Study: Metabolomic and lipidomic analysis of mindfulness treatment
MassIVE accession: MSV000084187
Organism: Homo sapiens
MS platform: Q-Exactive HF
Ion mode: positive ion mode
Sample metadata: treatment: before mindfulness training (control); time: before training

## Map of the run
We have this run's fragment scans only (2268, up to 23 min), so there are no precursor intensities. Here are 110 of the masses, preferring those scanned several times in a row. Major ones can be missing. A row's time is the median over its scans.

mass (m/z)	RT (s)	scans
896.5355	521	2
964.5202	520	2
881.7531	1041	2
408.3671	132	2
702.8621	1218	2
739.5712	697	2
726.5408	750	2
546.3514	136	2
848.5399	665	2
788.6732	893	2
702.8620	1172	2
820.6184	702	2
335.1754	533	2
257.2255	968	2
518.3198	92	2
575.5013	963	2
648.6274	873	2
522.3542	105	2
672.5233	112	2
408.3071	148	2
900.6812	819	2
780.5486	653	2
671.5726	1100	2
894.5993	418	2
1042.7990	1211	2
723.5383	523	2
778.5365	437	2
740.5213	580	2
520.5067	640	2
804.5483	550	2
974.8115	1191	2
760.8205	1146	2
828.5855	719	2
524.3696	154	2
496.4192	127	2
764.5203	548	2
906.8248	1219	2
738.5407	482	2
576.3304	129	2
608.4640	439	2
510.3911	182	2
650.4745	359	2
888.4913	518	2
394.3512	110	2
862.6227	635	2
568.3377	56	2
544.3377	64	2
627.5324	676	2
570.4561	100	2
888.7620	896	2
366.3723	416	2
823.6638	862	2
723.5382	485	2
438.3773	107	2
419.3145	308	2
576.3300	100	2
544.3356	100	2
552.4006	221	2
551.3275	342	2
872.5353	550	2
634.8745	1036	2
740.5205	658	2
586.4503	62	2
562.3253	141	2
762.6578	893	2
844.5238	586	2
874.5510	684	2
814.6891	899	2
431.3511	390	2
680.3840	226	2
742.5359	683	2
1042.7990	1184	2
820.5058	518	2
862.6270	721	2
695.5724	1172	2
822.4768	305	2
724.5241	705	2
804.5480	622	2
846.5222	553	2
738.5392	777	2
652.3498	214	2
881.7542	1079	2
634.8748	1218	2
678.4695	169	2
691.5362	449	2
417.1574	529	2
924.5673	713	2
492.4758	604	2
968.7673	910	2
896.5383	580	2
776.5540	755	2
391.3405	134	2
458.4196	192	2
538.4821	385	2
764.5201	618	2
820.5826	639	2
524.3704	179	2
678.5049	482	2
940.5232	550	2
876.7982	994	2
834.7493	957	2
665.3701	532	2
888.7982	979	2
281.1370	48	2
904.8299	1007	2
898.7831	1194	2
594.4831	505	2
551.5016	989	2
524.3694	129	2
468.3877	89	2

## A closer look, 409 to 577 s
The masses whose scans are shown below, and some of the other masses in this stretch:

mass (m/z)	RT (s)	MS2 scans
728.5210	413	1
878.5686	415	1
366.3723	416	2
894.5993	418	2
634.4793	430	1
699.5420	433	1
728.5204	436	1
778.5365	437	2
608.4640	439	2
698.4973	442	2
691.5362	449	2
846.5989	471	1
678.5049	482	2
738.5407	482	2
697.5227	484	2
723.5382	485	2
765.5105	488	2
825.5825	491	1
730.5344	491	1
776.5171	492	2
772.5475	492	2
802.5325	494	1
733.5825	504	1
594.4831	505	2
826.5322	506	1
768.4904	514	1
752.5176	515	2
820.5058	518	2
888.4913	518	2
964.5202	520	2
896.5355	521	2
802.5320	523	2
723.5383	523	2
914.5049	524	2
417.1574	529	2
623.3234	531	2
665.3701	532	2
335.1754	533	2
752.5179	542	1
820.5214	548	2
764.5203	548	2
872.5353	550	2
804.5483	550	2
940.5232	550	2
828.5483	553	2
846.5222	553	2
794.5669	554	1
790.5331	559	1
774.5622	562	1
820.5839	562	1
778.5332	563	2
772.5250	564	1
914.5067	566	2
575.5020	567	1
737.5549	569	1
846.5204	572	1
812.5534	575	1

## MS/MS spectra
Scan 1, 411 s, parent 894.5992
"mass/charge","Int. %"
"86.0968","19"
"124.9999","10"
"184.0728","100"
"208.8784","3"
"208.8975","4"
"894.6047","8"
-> Formula only (level 4): ion C53H85NO8P+; adduct uncertain.
Peak assignments:
86.0968 = C5H12N+
124.9999 = C2H6O4P+
184.0728 = C5H15NO4P+
894.6047 = precursor

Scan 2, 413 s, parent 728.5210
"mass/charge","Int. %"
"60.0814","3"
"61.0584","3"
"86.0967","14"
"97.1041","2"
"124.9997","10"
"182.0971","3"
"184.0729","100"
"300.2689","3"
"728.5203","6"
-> [M+H]+ of PC 32:3, C40H74NO8P (rule-based lipid annotation). Only the total of carbons and double bonds is known.
Peak assignments:
86.0967 = C5H12N+
124.9997 = C2H6O4P+
184.0729 = C5H15NO4P+
728.5203 = precursor

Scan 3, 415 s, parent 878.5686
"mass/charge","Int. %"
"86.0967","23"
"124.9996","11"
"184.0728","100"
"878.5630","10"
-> Level 3: PC 44:12 | C52H80NO8P | [M+H]+. Only the total of carbons and double bonds is known.
Peak assignments:
86.0967 = C5H12N+
124.9996 = C2H6O4P+
184.0728 = C5H15NO4P+
878.5630 = precursor

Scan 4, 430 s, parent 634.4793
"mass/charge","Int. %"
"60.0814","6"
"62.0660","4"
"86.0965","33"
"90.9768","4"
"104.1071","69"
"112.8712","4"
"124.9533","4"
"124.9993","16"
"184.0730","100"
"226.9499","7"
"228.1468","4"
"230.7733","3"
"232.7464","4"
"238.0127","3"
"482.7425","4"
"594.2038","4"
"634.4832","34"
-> Ion C34H69NO7P+, likely [M+H]+ of C34H68NO7P; structure open. (p = 0.96). Class: Glycerophospholipids.
Peak assignments:
60.0814 = C3H10N+
86.0965 = C5H12N+
104.1071 = C5H14NO+
124.9993 = C2H6O4P+
184.0730 = C5H15NO4P+
634.4832 = precursor

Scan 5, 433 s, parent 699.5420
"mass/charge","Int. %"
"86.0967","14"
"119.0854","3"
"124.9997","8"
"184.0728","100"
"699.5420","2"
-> sphingomyelin; SM 34:3;O2; C39H75N2O6P; [M+H]+. Sum composition; the individual chains are not resolved.
Peak assignments:
86.0967 = C5H12N+
124.9997 = C2H6O4P+
184.0728 = C5H15NO4P+
699.5420 = precursor

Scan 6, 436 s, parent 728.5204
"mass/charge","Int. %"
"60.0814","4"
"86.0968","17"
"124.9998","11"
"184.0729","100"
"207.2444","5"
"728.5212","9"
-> phosphatidylcholine; PC 32:3; C40H74NO8P; [M+H]+. Only the total of carbons and double bonds is known.
Peak assignments:
86.0968 = C5H12N+
124.9998 = C2H6O4P+
184.0729 = C5H15NO4P+
728.5212 = precursor

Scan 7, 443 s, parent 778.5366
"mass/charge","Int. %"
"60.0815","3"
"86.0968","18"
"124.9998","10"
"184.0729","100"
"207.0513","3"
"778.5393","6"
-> Level 3: PC 36:6 | C44H76NO8P | [M+H]+. Only the total of carbons and double bonds is known.
Peak assignments:
86.0968 = C5H12N+
124.9998 = C2H6O4P+
184.0729 = C5H15NO4P+
778.5393 = precursor

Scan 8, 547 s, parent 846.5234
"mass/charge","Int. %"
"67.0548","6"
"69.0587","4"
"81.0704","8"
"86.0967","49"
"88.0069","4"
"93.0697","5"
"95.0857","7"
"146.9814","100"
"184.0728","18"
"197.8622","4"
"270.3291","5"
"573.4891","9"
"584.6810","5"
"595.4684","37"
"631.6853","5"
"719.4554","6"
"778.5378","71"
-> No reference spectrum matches. No confident formula. By mass alone: 95.0857 C7H11+, 86.0967 C5H12N+, 81.0704 C6H9+, 67.0548 C5H7+.

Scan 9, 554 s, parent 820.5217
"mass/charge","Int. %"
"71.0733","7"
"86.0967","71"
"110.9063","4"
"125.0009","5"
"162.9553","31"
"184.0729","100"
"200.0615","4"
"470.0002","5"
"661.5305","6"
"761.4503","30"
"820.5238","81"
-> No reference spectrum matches. No confident formula. Precursor loses C3H9N to 761.4503. By mass alone: 86.0967 C5H12N+.

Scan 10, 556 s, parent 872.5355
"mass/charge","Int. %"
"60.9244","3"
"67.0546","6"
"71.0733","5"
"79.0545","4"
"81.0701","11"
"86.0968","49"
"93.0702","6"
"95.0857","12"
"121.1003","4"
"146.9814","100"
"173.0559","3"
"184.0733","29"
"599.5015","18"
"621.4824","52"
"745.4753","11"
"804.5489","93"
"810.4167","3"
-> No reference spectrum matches. No confident formula. By mass alone: 95.0857 C7H11+, 93.0702 C7H9+, 86.0968 C5H12N+, 81.0701 C6H9+, 67.0546 C5H7+.

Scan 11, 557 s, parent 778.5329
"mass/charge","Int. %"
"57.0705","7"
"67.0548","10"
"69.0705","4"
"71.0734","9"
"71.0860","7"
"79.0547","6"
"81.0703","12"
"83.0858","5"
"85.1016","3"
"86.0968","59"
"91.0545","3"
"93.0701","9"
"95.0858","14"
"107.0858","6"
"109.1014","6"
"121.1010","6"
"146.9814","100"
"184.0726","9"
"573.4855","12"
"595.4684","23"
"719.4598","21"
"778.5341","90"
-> Composition C42H78NNaO8P+; not identified further. (p = 0.97). Class: Glycerophospholipids.
Peak assignments:
57.0705 = C4H9+
67.0548 = C5H7+
69.0705 = C5H9+
71.0860 = C5H11+
79.0547 = C6H7+
81.0703 = C6H9+
83.0858 = C6H11+
86.0968 = C5H12N+
93.0701 = C7H9+
95.0858 = C7H11+
107.0858 = C8H11+
109.1014 = C8H13+
121.1010 = C9H13+
146.9814 = C2H5NaO4P+
573.4855 = C35H66NaO4+
778.5341 = precursor

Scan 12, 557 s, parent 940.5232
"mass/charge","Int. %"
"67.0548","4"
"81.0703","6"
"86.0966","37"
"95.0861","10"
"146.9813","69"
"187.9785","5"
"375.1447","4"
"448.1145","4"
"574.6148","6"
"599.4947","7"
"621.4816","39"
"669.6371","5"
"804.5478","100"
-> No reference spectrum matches. No confident formula. By mass alone: 95.0861 C7H11+, 86.0966 C5H12N+, 81.0703 C6H9+. Often a marker: 86.0966 (leucine or isoleucine immonium); isomers are possible.

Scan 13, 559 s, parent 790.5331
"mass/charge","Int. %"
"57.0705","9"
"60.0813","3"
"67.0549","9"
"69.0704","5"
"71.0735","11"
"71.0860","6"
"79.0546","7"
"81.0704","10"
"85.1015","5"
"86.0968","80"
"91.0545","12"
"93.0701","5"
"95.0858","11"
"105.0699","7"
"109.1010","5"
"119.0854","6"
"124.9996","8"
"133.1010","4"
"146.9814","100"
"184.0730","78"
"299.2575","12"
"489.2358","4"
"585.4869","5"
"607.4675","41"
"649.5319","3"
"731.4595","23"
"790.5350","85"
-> Ion C43H78NNaO8P+, likely [M+Na]+ of C43H78NO8P; structure open. (p = 0.93). Class: Glycerophospholipids.
Peak assignments:
57.0705 = C4H9+
67.0549 = C5H7+
69.0704 = C5H9+
71.0860 = C5H11+
79.0546 = C6H7+
81.0704 = C6H9+
85.1015 = C6H13+
86.0968 = C5H12N+
91.0545 = C7H7+
93.0701 = C7H9+
95.0858 = C7H11+
105.0699 = C8H9+
109.1010 = C8H13+
119.0854 = C9H11+
133.1010 = C10H13+
146.9814 = C2H5NaO4P+
299.2575 = C18H35O3+
790.5350 = precursor

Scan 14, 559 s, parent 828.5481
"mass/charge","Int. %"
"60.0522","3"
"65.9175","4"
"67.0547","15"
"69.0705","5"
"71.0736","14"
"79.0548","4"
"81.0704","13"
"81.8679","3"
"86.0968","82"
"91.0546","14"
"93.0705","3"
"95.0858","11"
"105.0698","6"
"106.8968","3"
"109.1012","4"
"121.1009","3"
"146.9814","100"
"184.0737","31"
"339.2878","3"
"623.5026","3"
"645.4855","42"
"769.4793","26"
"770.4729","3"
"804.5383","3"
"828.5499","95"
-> Ion C46H80NNaO8P+, likely [M+Na]+ of C46H80NO8P; structure open. (p = 0.83). Class: Glycerophospholipids.
Peak assignments:
67.0547 = C5H7+
69.0705 = C5H9+
79.0548 = C6H7+
81.0704 = C6H9+
86.0968 = C5H12N+
91.0546 = C7H7+
95.0858 = C7H11+
105.0698 = C8H9+
146.9814 = C2H5NaO4P+
769.4793 = C43H71NaO8P+
828.5499 = precursor

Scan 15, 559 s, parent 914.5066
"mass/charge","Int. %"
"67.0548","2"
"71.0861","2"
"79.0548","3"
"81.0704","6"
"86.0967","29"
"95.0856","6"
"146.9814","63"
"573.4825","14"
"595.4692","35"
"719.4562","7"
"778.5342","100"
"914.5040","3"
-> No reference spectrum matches. No confident formula. By mass alone: 95.0856 C7H11+, 86.0967 C5H12N+, 81.0704 C6H9+. Often a marker: 86.0967 (leucine or isoleucine immonium); isomers are possible.

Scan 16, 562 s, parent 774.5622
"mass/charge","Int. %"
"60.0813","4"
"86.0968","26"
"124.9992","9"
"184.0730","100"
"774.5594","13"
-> Composition C42H81NO9P+; not identified further. (p = 0.95). Class: Glycerophospholipids.
Peak assignments:
86.0968 = C5H12N+
124.9992 = C2H6O4P+
184.0730 = C5H15NO4P+
774.5594 = precursor

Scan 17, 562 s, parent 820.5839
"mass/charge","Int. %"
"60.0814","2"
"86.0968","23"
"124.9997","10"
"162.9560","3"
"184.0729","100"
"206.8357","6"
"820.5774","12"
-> Composition C47H83NO8P+; not identified further. (p = 0.99). Class: Glycerophospholipids.
Peak assignments:
86.0968 = C5H12N+
124.9997 = C2H6O4P+
184.0729 = C5H15NO4P+
820.5774 = precursor

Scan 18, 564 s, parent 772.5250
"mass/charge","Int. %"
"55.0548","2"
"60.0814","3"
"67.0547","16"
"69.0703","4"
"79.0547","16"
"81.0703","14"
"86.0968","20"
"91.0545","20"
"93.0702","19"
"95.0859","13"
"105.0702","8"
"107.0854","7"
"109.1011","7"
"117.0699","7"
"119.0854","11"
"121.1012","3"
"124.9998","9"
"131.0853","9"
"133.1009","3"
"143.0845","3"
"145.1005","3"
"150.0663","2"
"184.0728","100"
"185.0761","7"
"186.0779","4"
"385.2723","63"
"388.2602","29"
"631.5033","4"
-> Composition C45H75NO7P+; not identified further. (p = 0.99). Class: Glycerophospholipids.
Peak assignments:
67.0547 = C5H7+
79.0547 = C6H7+
81.0703 = C6H9+
86.0968 = C5H12N+
91.0545 = C7H7+
93.0702 = C7H9+
95.0859 = C7H11+
105.0702 = C8H9+
107.0854 = C8H11+
109.1011 = C8H13+
117.0699 = C9H9+
119.0854 = C9H11+
124.9998 = C2H6O4P+
131.0853 = C10H11+
184.0728 = C5H15NO4P+
385.2723 = C18H42O6P+
388.2602 = C20H39NO4P+

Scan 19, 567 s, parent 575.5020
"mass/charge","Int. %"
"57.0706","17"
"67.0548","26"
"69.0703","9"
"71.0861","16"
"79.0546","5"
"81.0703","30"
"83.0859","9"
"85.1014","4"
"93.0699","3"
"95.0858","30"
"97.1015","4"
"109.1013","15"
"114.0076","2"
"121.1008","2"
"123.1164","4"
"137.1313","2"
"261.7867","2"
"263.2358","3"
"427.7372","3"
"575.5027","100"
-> Composition C37H67O4+; not identified further. (p = 1.00). Class: Glycerolipids.
Peak assignments:
57.0706 = C4H9+
67.0548 = C5H7+
69.0703 = C5H9+
71.0861 = C5H11+
79.0546 = C6H7+
81.0703 = C6H9+
83.0859 = C6H11+
85.1014 = C6H13+
93.0699 = C7H9+
95.0858 = C7H11+
97.1015 = C7H13+
109.1013 = C8H13+
121.1008 = C9H13+
123.1164 = C9H15+
575.5027 = precursor

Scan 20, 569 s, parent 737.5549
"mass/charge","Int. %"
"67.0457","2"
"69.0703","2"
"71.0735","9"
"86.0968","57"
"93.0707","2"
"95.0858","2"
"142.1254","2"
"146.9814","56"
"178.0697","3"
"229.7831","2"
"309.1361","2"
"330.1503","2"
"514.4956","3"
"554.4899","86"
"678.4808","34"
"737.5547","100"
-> Ion C40H79N2NaO6P+, likely [M+Na]+ of C40H79N2O6P; structure open. (p = 0.97).
Peak assignments:
86.0968 = C5H12N+
146.9814 = C2H5NaO4P+
554.4899 = C35H65NNaO2+
737.5547 = precursor

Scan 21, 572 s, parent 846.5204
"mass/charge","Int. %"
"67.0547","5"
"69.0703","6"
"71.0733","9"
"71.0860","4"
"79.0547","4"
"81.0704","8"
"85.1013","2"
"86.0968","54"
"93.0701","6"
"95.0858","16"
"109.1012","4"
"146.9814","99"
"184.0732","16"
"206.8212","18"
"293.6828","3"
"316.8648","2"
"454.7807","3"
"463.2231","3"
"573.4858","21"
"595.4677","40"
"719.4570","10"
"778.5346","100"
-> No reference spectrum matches. No confident formula. By mass alone: 95.0858 C7H11+, 93.0701 C7H9+, 86.0968 C5H12N+, 81.0704 C6H9+, 69.0703 C5H9+.

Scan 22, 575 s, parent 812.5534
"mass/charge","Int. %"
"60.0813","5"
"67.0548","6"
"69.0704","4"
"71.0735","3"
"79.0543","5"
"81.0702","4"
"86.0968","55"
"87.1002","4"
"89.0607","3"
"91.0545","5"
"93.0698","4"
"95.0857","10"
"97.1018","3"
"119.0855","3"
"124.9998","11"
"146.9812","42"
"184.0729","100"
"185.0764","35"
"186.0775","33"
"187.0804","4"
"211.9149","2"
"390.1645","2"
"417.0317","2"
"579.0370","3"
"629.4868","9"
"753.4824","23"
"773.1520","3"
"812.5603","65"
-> Composition C46H80NNaO7P+; not identified further. (p = 0.91). Class: Glycerophospholipids. Another ion of the same compound would help confirm this.
Peak assignments:
60.0813 = C3H10N+
67.0548 = C5H7+
79.0543 = C6H7+
86.0968 = C5H12N+
91.0545 = C7H7+
93.0698 = C7H9+
95.0857 = C7H11+
146.9812 = C2H5NaO4P+
753.4824 = C43H71NaO7P+
812.5603 = precursor

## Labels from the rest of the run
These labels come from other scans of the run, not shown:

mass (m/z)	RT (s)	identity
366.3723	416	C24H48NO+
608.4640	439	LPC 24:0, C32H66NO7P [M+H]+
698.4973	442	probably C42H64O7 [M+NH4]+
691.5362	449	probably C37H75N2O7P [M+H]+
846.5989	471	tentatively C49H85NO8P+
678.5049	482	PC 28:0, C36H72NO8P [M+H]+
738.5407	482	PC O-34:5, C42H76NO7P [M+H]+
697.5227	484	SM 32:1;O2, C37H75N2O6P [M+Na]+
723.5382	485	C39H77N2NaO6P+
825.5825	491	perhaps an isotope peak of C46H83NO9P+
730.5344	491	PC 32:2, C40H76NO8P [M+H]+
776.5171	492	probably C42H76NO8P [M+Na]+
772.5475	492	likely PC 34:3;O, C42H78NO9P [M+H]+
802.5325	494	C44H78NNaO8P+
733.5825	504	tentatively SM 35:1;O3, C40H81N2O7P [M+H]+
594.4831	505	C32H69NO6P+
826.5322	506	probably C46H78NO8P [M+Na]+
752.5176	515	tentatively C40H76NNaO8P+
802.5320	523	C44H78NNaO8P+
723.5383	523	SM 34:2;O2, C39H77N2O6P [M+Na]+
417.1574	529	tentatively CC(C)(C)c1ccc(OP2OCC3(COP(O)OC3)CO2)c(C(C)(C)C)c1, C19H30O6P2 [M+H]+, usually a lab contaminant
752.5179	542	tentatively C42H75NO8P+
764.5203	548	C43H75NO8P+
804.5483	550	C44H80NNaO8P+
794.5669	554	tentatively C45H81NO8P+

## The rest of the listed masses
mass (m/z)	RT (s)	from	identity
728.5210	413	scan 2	PC 32:3, C40H74NO8P [M+H]+
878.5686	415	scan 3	PC 44:12, C52H80NO8P [M+H]+
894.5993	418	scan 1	C53H85NO8P+
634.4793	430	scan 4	probably C34H68NO7P [M+H]+
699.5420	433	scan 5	SM 34:3;O2, C39H75N2O6P [M+H]+
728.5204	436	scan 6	PC 32:3, C40H74NO8P [M+H]+
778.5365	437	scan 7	PC 36:6, C44H76NO8P [M+H]+
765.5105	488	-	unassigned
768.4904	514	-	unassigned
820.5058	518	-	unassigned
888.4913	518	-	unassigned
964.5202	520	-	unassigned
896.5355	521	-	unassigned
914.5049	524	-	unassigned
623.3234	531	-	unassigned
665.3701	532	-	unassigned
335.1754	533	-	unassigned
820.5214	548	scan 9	unassigned
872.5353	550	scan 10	unassigned
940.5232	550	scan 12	unassigned
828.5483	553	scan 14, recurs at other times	probably C46H80NO8P [M+Na]+ (perhaps background, or a peak's tail)
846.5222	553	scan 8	unassigned
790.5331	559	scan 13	probably C43H78NO8P [M+Na]+
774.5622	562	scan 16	C42H81NO9P+
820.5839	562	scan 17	C47H83NO8P+
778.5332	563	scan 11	C42H78NNaO8P+
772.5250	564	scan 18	C45H75NO7P+
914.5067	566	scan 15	unassigned
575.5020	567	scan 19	C37H67O4+
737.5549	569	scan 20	probably C40H79N2O6P [M+Na]+
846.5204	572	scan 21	unassigned
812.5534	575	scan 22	probably C46H80NNaO7P+